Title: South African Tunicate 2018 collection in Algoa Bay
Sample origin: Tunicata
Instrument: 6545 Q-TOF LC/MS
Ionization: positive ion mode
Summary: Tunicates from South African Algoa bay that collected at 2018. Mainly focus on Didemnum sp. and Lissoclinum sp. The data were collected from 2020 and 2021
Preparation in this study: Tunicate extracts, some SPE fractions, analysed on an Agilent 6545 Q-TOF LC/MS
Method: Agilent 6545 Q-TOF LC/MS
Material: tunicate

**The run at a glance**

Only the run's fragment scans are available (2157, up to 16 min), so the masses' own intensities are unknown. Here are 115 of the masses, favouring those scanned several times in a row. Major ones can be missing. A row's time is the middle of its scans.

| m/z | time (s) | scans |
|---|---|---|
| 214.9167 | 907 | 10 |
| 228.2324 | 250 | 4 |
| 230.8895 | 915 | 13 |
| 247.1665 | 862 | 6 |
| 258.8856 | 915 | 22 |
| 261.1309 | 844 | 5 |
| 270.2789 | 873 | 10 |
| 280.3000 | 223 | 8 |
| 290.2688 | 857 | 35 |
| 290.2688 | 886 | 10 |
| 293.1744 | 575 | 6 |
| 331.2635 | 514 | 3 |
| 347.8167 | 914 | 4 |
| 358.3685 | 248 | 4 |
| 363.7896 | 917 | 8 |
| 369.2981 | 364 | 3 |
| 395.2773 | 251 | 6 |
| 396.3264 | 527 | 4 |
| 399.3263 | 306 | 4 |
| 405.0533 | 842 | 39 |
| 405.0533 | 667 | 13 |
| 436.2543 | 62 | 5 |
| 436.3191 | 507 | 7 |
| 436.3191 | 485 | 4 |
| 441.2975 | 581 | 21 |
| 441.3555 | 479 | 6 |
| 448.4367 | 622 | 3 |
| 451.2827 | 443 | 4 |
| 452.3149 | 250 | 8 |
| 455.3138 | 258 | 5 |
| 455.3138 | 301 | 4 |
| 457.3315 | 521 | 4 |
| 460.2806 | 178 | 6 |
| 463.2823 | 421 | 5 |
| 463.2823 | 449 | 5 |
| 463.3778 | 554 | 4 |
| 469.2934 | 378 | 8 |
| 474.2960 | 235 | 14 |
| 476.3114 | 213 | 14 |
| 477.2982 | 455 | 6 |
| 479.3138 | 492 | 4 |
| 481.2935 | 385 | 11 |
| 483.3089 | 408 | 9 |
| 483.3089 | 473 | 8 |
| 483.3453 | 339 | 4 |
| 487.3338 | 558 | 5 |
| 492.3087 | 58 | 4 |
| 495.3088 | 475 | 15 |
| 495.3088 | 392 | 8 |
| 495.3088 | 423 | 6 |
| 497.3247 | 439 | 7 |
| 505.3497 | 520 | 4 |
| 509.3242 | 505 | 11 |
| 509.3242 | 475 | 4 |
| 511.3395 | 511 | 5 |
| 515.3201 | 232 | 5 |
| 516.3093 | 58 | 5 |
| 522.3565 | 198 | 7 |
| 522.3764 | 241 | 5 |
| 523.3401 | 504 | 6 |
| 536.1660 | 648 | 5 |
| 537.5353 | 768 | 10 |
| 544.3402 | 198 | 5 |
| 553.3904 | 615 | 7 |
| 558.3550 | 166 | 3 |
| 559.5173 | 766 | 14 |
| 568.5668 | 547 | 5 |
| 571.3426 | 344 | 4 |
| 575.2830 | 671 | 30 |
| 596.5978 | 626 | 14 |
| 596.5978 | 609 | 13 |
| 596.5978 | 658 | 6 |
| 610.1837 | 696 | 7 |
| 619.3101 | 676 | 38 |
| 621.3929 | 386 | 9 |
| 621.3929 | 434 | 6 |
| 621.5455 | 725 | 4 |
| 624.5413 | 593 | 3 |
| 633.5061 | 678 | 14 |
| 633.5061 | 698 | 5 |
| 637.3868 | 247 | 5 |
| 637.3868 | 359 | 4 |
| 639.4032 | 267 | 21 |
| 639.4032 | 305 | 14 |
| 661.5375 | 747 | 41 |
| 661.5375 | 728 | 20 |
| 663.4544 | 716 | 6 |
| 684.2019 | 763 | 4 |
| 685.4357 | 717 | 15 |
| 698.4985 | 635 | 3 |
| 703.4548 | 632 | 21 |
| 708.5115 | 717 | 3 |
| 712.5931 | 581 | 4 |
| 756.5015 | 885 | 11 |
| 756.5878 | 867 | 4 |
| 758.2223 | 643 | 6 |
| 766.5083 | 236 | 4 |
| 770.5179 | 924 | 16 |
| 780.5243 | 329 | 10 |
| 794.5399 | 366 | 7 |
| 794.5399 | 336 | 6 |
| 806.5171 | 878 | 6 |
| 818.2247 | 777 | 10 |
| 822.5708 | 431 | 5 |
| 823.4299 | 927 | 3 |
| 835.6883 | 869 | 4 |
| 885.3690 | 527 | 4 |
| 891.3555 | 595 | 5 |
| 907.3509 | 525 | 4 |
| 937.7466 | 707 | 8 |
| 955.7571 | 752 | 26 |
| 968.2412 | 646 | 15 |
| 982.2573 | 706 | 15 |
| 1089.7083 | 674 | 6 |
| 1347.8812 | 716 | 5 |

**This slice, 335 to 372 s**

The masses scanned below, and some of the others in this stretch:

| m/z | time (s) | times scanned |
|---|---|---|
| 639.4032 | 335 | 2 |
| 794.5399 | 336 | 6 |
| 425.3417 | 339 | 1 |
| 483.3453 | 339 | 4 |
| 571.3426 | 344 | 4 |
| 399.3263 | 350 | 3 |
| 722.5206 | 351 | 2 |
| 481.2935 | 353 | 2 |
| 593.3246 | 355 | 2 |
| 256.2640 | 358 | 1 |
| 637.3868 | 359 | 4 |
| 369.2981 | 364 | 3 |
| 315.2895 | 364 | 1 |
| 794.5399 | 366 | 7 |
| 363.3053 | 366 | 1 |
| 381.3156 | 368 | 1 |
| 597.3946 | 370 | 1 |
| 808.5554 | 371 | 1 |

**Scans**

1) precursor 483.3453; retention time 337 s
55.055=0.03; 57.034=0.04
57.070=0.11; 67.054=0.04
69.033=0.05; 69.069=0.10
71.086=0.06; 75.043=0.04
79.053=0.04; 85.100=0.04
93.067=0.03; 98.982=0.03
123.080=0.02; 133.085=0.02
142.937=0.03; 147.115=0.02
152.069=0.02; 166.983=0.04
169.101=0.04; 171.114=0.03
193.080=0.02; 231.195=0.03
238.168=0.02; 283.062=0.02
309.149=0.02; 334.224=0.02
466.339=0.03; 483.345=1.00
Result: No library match. Formula: undetermined. Fragments with one fitting formula: 169.101 C13H13+, 123.080 C8H11O+, 85.100 C6H13+, 79.053 C6H7+, 75.043 C3H7O2+, 71.086 C5H11+, 69.069 C5H9+, 69.033 C4H5O+, 67.054 C5H7+, 57.070 C4H9+, 57.034 C3H5O+, 55.055 C4H7+.

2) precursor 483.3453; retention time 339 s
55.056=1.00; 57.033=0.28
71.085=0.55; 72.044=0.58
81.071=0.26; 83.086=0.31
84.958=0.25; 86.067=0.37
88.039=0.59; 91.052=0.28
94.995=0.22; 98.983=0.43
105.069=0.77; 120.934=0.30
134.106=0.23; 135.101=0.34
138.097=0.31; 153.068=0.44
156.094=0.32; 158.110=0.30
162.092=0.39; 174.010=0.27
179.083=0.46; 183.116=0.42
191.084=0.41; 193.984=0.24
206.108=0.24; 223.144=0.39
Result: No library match. Formula: undetermined. Fragments with one fitting formula: 135.101 C6H15O3+, 88.039 C3H6NO2+, 83.086 C6H11+, 72.044 C3H6NO+, 71.085 C5H11+, 57.033 C3H5O+.

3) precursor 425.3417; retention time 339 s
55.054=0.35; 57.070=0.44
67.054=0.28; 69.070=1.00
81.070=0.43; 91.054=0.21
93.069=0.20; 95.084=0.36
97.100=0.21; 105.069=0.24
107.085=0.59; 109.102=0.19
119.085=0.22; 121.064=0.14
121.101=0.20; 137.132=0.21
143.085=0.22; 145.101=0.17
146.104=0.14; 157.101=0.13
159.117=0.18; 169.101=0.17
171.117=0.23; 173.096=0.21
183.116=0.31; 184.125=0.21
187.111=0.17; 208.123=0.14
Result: Tentative composition C29H45O2+. Confidence 0.89.
Assigned peaks: m/z 55.054 C4H7+; m/z 57.070 C4H9+; m/z 67.054 C5H7+; m/z 69.070 C5H9+; m/z 81.070 C6H9+; m/z 91.054 C7H7+; m/z 93.069 C7H9+; m/z 97.100 C7H13+; m/z 105.069 C8H9+; m/z 107.085 C8H11+; m/z 119.085 C9H11+; m/z 121.064 C8H9O+; m/z 121.101 C9H13+; m/z 137.132 C10H17+; m/z 143.085 C11H11+; m/z 145.101 C11H13+; m/z 157.101 C12H13+; m/z 159.117 C12H15+; m/z 169.101 C13H13+; m/z 171.117 C13H15+; m/z 173.096 C12H13O+; m/z 183.116 C14H15+; m/z 184.125 C14H16+•; m/z 187.111 C13H15O+; m/z 208.123 C16H16+•

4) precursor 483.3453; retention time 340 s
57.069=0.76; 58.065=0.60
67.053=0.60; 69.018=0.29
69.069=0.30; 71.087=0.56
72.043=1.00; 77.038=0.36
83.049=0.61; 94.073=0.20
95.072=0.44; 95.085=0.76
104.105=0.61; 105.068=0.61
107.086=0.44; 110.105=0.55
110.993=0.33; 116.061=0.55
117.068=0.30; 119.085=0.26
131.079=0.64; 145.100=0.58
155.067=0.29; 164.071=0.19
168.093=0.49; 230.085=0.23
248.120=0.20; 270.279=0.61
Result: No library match. Formula: undetermined. Fragments with one fitting formula: 145.100 C11H13+, 119.085 C9H11+, 107.086 C8H11+, 95.085 C7H11+, 77.038 C6H5+, 69.069 C5H9+, 58.065 C3H8N+, 57.069 C4H9+.

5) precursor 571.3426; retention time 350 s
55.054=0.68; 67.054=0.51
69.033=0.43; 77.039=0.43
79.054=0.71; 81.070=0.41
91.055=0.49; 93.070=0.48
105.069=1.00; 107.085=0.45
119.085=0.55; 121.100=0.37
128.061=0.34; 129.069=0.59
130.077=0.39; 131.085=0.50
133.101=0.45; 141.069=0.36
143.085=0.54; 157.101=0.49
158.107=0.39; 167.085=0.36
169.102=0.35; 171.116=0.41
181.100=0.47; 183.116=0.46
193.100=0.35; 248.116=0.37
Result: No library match. Formula: undetermined. Fragments with one fitting formula: 171.116 C13H15+, 157.101 C12H13+, 143.085 C11H11+, 141.069 C11H9+, 133.101 C10H13+, 131.085 C10H11+, 129.069 C10H9+, 119.085 C9H11+, 107.085 C8H11+, 105.069 C8H9+, 93.070 C7H9+, 91.055 C7H7+, 81.070 C6H9+, 79.054 C6H7+, 77.039 C6H5+, 67.054 C5H7+, 55.054 C4H7+.

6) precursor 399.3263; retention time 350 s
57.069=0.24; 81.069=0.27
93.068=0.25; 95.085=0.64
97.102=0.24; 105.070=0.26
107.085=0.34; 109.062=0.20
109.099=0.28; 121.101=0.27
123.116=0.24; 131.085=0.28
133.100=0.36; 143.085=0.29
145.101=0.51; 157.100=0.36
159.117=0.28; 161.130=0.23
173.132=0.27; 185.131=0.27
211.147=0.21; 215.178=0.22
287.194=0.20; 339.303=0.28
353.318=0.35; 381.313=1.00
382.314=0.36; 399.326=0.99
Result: Composition C27H43O2+; not identified further. Confidence 0.99. Likely class: Steroids and steroid derivatives.
Assigned peaks: m/z 57.069 C4H9+; m/z 81.069 C6H9+; m/z 95.085 C7H11+; m/z 97.102 C7H13+; m/z 105.070 C8H9+; m/z 107.085 C8H11+; m/z 121.101 C9H13+; m/z 123.116 C9H15+; m/z 131.085 C10H11+; m/z 133.100 C10H13+; m/z 143.085 C11H11+; m/z 145.101 C11H13+; m/z 157.100 C12H13+; m/z 159.117 C12H15+; m/z 173.132 C13H17+; m/z 185.131 C14H17+; m/z 211.147 C16H19+; m/z 215.178 C16H23+; m/z 339.303 C25H39+; m/z 353.318 C26H41+; m/z 381.313 C27H41O+; m/z 399.326 C27H43O2+ (precursor)

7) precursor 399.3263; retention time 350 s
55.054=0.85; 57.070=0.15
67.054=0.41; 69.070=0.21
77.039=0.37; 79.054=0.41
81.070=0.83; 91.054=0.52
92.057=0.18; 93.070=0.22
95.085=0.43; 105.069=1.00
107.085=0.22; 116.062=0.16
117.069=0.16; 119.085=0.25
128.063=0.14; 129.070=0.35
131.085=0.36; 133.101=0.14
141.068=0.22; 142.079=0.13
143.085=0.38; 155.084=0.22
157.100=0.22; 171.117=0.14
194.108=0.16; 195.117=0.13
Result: Tentative composition C27H43O2+. Confidence 0.82.
Assigned peaks: m/z 55.054 C4H7+; m/z 57.070 C4H9+; m/z 67.054 C5H7+; m/z 69.070 C5H9+; m/z 77.039 C6H5+; m/z 79.054 C6H7+; m/z 81.070 C6H9+; m/z 91.054 C7H7+; m/z 93.070 C7H9+; m/z 95.085 C7H11+; m/z 105.069 C8H9+; m/z 107.085 C8H11+; m/z 116.062 C9H8+•; m/z 117.069 C9H9+; m/z 119.085 C9H11+; m/z 129.070 C10H9+; m/z 131.085 C10H11+; m/z 133.101 C10H13+; m/z 143.085 C11H11+; m/z 155.084 C12H11+; m/z 157.100 C12H13+; m/z 171.117 C13H15+; m/z 194.108 C15H14+•; m/z 195.117 C15H15+

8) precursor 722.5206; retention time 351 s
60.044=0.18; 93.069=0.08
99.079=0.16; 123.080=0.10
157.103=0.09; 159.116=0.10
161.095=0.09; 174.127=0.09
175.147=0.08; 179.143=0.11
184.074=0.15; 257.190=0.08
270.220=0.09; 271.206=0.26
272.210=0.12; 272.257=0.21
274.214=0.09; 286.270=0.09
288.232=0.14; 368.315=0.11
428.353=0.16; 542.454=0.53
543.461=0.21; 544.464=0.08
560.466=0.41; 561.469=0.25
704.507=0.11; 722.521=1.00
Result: Tentative composition C41H72NO9+. Confidence 0.84.
Assigned peaks: m/z 60.044 C2H6NO+; m/z 93.069 C7H9+; m/z 123.080 C8H11O+; m/z 159.116 C12H15+; m/z 161.095 C11H13O+; m/z 174.127 C12H16N+; m/z 175.147 C13H19+; m/z 179.143 C12H19O+; m/z 257.190 C18H25O+; m/z 270.220 C19H28N+; m/z 271.206 C19H27O+; m/z 272.257 C16H34NO2+; m/z 288.232 C19H30NO+; m/z 368.315 C22H42NO3+; m/z 428.353 C28H46NO2+; m/z 542.454 C35H60NO3+; m/z 560.466 C35H62NO4+; m/z 561.469 C32H65O7+; m/z 704.507 C41H70NO8+; m/z 722.521 C41H72NO9+ (precursor)

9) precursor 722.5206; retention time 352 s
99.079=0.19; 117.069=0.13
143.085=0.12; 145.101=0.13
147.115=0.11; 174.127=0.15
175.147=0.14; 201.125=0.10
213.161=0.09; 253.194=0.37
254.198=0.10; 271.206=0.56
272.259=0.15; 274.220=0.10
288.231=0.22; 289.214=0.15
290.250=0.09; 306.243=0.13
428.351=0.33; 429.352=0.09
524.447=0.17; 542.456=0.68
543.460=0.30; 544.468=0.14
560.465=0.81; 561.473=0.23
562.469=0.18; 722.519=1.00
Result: A weak lead: HexCer 35:5;O3, C41H71NO9, [M+H]+. Confidence 0.58.
Assigned peaks: m/z 99.079 C6H11O+; m/z 117.069 C9H9+; m/z 143.085 C11H11+; m/z 145.101 C11H13+; m/z 174.127 C12H16N+; m/z 175.147 C13H19+; m/z 253.194 C19H25+; m/z 271.206 C19H27O+; m/z 272.259 C16H34NO2+; m/z 288.231 C19H30NO+; m/z 289.214 C19H29O2+; m/z 306.243 C19H32NO2+; m/z 428.351 C28H46NO2+; m/z 524.447 C35H58NO2+; m/z 542.456 C35H60NO3+; m/z 560.465 C35H62NO4+; m/z 722.519 C41H72NO9+ (precursor)

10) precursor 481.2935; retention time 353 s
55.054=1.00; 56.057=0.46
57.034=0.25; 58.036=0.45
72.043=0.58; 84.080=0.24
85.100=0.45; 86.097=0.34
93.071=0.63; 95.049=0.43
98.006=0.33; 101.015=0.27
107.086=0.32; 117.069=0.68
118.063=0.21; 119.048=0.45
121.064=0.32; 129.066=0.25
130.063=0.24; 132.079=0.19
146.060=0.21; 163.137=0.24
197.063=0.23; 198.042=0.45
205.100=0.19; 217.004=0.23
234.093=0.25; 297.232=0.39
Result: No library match. Formula: undetermined. Fragments with one fitting formula: 117.069 C9H9+, 107.086 C8H11+, 95.049 C6H7O+, 86.097 C5H12N+, 85.100 C6H13+, 84.080 C5H10N+, 72.043 C3H6NO+, 57.034 C3H5O+, 55.054 C4H7+.

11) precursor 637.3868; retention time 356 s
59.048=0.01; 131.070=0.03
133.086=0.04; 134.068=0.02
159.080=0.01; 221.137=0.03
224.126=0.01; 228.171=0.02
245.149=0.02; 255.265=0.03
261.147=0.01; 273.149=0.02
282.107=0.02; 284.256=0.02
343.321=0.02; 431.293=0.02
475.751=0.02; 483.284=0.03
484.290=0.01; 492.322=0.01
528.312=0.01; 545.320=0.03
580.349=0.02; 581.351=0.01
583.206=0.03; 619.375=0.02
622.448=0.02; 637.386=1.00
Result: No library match. Formula: undetermined. Precursor loses H2O to 619.375. Fragments with one fitting formula: 133.086 C6H13O3+, 131.070 C6H11O3+, 59.048 C3H7O+.

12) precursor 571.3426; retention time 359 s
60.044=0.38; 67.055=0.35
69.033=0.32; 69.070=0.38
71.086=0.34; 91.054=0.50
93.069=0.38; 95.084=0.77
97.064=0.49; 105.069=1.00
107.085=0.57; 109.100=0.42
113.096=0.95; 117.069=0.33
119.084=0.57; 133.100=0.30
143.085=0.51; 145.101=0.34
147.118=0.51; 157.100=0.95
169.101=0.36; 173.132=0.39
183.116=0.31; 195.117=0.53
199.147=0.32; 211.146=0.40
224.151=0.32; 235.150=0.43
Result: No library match. Formula: undetermined. Fragments with one fitting formula: 173.132 C13H17+, 169.101 C13H13+, 157.100 C12H13+, 145.101 C11H13+, 143.085 C11H11+, 133.100 C10H13+, 119.084 C9H11+, 117.069 C9H9+, 107.085 C8H11+, 105.069 C8H9+, 93.069 C7H9+, 91.054 C7H7+, 71.086 C5H11+, 69.070 C5H9+, 67.055 C5H7+, 60.044 C2H6NO+.

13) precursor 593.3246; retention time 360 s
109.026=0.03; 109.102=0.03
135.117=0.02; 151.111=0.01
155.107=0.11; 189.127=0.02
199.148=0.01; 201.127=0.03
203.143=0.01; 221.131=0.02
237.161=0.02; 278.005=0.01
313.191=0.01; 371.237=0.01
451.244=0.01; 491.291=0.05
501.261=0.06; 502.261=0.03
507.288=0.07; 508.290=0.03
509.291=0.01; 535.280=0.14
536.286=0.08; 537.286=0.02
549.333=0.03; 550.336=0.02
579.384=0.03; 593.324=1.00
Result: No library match. Formula: undetermined. Precursor loses CO2 to 549.333, C3H9NO2 to 502.261. Fragments with one fitting formula: 155.107 C9H15O2+, 135.117 C10H15+, 109.102 C8H13+.

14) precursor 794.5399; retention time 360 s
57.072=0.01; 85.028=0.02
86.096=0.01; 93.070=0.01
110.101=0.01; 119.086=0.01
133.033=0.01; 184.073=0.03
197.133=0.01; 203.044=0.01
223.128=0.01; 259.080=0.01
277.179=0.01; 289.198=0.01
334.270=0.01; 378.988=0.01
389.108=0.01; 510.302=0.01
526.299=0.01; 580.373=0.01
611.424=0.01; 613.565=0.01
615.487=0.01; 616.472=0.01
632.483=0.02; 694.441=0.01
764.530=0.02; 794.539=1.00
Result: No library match. Formula: undetermined. Precursor loses CH2O to 764.530, C6H10O5 to 632.483. Fragments with one fitting formula: 119.086 C9H11+, 93.070 C7H9+, 86.096 C5H12N+, 85.028 C4H5O2+.

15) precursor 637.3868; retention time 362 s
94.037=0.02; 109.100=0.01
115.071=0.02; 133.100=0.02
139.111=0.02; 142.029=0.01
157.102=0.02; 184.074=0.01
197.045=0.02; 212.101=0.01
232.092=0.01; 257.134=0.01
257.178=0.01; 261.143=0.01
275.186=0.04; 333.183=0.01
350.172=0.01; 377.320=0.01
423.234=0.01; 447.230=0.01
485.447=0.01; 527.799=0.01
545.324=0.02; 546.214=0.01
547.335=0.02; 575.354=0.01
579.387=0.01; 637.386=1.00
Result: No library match. Formula: undetermined. Fragments with one fitting formula: 157.102 C12H13+, 139.111 C9H15O+, 133.100 C10H13+.

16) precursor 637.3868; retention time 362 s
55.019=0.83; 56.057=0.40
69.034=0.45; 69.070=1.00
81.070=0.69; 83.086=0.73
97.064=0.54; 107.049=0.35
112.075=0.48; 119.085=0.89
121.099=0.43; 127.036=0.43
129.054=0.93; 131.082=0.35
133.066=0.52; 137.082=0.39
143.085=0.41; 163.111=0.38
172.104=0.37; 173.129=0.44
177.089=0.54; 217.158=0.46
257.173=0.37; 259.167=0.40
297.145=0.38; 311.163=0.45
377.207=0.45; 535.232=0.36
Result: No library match. Formula: undetermined. Fragments with one fitting formula: 163.111 C11H15O+, 143.085 C11H11+, 119.085 C9H11+, 83.086 C6H11+, 81.070 C6H9+, 69.070 C5H9+, 69.034 C4H5O+.

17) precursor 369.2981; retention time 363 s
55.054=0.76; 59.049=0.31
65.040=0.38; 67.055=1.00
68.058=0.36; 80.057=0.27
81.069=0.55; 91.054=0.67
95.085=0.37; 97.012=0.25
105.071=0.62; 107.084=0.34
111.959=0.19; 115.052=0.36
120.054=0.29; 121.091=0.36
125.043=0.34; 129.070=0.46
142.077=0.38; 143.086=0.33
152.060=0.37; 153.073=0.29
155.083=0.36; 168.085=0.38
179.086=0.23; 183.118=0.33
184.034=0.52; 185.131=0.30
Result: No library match. Formula: undetermined. Fragments with one fitting formula: 143.086 C11H11+, 129.070 C10H9+, 95.085 C7H11+, 91.054 C7H7+, 81.069 C6H9+, 59.049 C3H7O+, 55.054 C4H7+.

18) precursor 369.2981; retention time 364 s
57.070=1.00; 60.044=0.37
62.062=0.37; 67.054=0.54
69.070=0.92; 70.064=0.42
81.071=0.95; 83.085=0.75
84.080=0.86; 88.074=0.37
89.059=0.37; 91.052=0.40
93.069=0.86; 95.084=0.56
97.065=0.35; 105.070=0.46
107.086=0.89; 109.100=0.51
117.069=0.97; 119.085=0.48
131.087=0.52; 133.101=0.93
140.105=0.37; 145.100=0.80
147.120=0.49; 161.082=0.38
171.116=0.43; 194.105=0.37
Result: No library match. Formula: undetermined. Fragments with one fitting formula: 145.100 C11H13+, 133.101 C10H13+, 119.085 C9H11+, 117.069 C9H9+, 107.086 C8H11+, 105.070 C8H9+, 97.065 C6H9O+, 93.069 C7H9+, 89.059 C4H9O2+, 84.080 C5H10N+, 83.085 C6H11+, 81.071 C6H9+, 70.064 C4H8N+, 69.070 C5H9+, 67.054 C5H7+, 60.044 C2H6NO+, 57.070 C4H9+.

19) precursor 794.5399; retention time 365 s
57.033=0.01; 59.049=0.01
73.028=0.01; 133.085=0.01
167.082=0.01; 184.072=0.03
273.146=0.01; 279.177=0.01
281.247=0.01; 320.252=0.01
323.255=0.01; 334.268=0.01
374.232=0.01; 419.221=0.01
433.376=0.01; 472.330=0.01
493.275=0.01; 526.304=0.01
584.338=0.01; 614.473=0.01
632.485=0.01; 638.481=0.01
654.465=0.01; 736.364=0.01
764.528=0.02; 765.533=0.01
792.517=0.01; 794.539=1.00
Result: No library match. Formula: undetermined. Precursor loses CH2O to 764.528, C6H10O5 to 632.485, C6H12O6 to 614.473. Fragments with one fitting formula: 73.028 C3H5O2+, 59.049 C3H7O+, 57.033 C3H5O+.

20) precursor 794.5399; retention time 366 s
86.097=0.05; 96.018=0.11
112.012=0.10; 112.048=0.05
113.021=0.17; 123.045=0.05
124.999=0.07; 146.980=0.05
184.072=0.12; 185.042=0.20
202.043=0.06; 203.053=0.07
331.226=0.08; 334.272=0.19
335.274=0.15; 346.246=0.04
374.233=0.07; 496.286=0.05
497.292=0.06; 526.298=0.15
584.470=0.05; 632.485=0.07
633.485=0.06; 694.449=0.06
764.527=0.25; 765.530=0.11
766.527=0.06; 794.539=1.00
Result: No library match. Formula: undetermined. Precursor loses CH2O to 764.527, C6H10O5 to 632.485. Fragments with one fitting formula: 86.097 C5H12N+.

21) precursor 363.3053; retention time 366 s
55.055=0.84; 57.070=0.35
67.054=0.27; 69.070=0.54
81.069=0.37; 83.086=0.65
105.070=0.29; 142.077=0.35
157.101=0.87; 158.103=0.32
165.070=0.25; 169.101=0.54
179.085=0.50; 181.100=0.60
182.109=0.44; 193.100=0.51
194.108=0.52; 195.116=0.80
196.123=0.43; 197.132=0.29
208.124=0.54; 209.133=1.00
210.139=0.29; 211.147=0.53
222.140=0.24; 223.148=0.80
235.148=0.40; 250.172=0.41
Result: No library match. Formula: undetermined. Fragments with one fitting formula: 169.101 C13H13+, 157.101 C12H13+, 105.070 C8H9+, 83.086 C6H11+, 81.069 C6H9+, 69.070 C5H9+, 67.054 C5H7+, 57.070 C4H9+, 55.055 C4H7+.

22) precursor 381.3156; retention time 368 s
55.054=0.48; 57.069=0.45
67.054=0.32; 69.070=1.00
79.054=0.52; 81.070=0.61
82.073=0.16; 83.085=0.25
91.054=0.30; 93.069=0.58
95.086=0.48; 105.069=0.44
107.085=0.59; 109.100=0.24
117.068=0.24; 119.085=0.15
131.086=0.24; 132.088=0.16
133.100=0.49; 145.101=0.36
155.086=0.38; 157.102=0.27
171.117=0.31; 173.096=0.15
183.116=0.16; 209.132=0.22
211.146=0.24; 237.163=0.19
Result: The ion is best explained as C27H41O+.
Assigned peaks: m/z 55.054 C4H7+; m/z 57.069 C4H9+; m/z 67.054 C5H7+; m/z 69.070 C5H9+; m/z 79.054 C6H7+; m/z 81.070 C6H9+; m/z 83.085 C6H11+; m/z 91.054 C7H7+; m/z 93.069 C7H9+; m/z 95.086 C7H11+; m/z 105.069 C8H9+; m/z 107.085 C8H11+; m/z 109.100 C8H13+; m/z 119.085 C9H11+; m/z 131.086 C10H11+; m/z 133.100 C10H13+; m/z 145.101 C11H13+; m/z 155.086 C12H11+; m/z 157.102 C12H13+; m/z 171.117 C13H15+; m/z 173.096 C12H13O+; m/z 183.116 C14H15+; m/z 209.132 C16H17+; m/z 237.163 C18H21+

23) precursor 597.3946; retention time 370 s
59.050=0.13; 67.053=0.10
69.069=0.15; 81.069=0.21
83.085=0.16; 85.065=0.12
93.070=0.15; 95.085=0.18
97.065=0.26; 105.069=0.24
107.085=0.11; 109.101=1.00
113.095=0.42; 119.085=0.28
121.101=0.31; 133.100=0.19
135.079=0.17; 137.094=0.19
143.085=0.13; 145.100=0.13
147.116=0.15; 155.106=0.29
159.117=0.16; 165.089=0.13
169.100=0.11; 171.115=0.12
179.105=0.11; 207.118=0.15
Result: Composition C40H53O4+; not identified further. Confidence 1.00. Likely class: Prenol lipids.
Assigned peaks: m/z 59.050 C3H7O+; m/z 67.053 C5H7+; m/z 69.069 C5H9+; m/z 81.069 C6H9+; m/z 83.085 C6H11+; m/z 85.065 C5H9O+; m/z 93.070 C7H9+; m/z 95.085 C7H11+; m/z 97.065 C6H9O+; m/z 105.069 C8H9+; m/z 107.085 C8H11+; m/z 109.101 C8H13+; m/z 113.095 C7H13O+; m/z 119.085 C9H11+; m/z 121.101 C9H13+; m/z 133.100 C10H13+; m/z 135.079 C9H11O+; m/z 143.085 C11H11+; m/z 145.100 C11H13+; m/z 147.116 C11H15+; m/z 155.106 C9H15O2+; m/z 159.117 C12H15+; m/z 169.100 C13H13+

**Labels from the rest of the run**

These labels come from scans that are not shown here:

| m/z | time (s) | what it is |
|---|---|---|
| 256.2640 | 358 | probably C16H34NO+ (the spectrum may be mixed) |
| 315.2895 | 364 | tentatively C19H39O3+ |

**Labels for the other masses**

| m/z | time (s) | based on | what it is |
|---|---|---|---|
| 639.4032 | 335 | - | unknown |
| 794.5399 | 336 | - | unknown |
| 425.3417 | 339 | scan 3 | tentatively C29H45O2+ |
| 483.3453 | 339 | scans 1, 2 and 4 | unknown |
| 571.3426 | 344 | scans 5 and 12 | unknown |
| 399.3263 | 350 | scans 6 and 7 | C27H43O2+ |
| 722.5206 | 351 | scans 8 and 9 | tentatively HexCer 35:5;O3, C41H71NO9 [M+H]+ |
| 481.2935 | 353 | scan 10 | unknown |
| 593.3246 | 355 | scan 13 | unknown |
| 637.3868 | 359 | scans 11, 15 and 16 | unknown |
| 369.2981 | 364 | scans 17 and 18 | unknown |
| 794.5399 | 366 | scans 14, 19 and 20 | unknown |
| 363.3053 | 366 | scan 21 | unknown |
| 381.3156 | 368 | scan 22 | C27H41O+ |
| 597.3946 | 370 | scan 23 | C40H53O4+ |
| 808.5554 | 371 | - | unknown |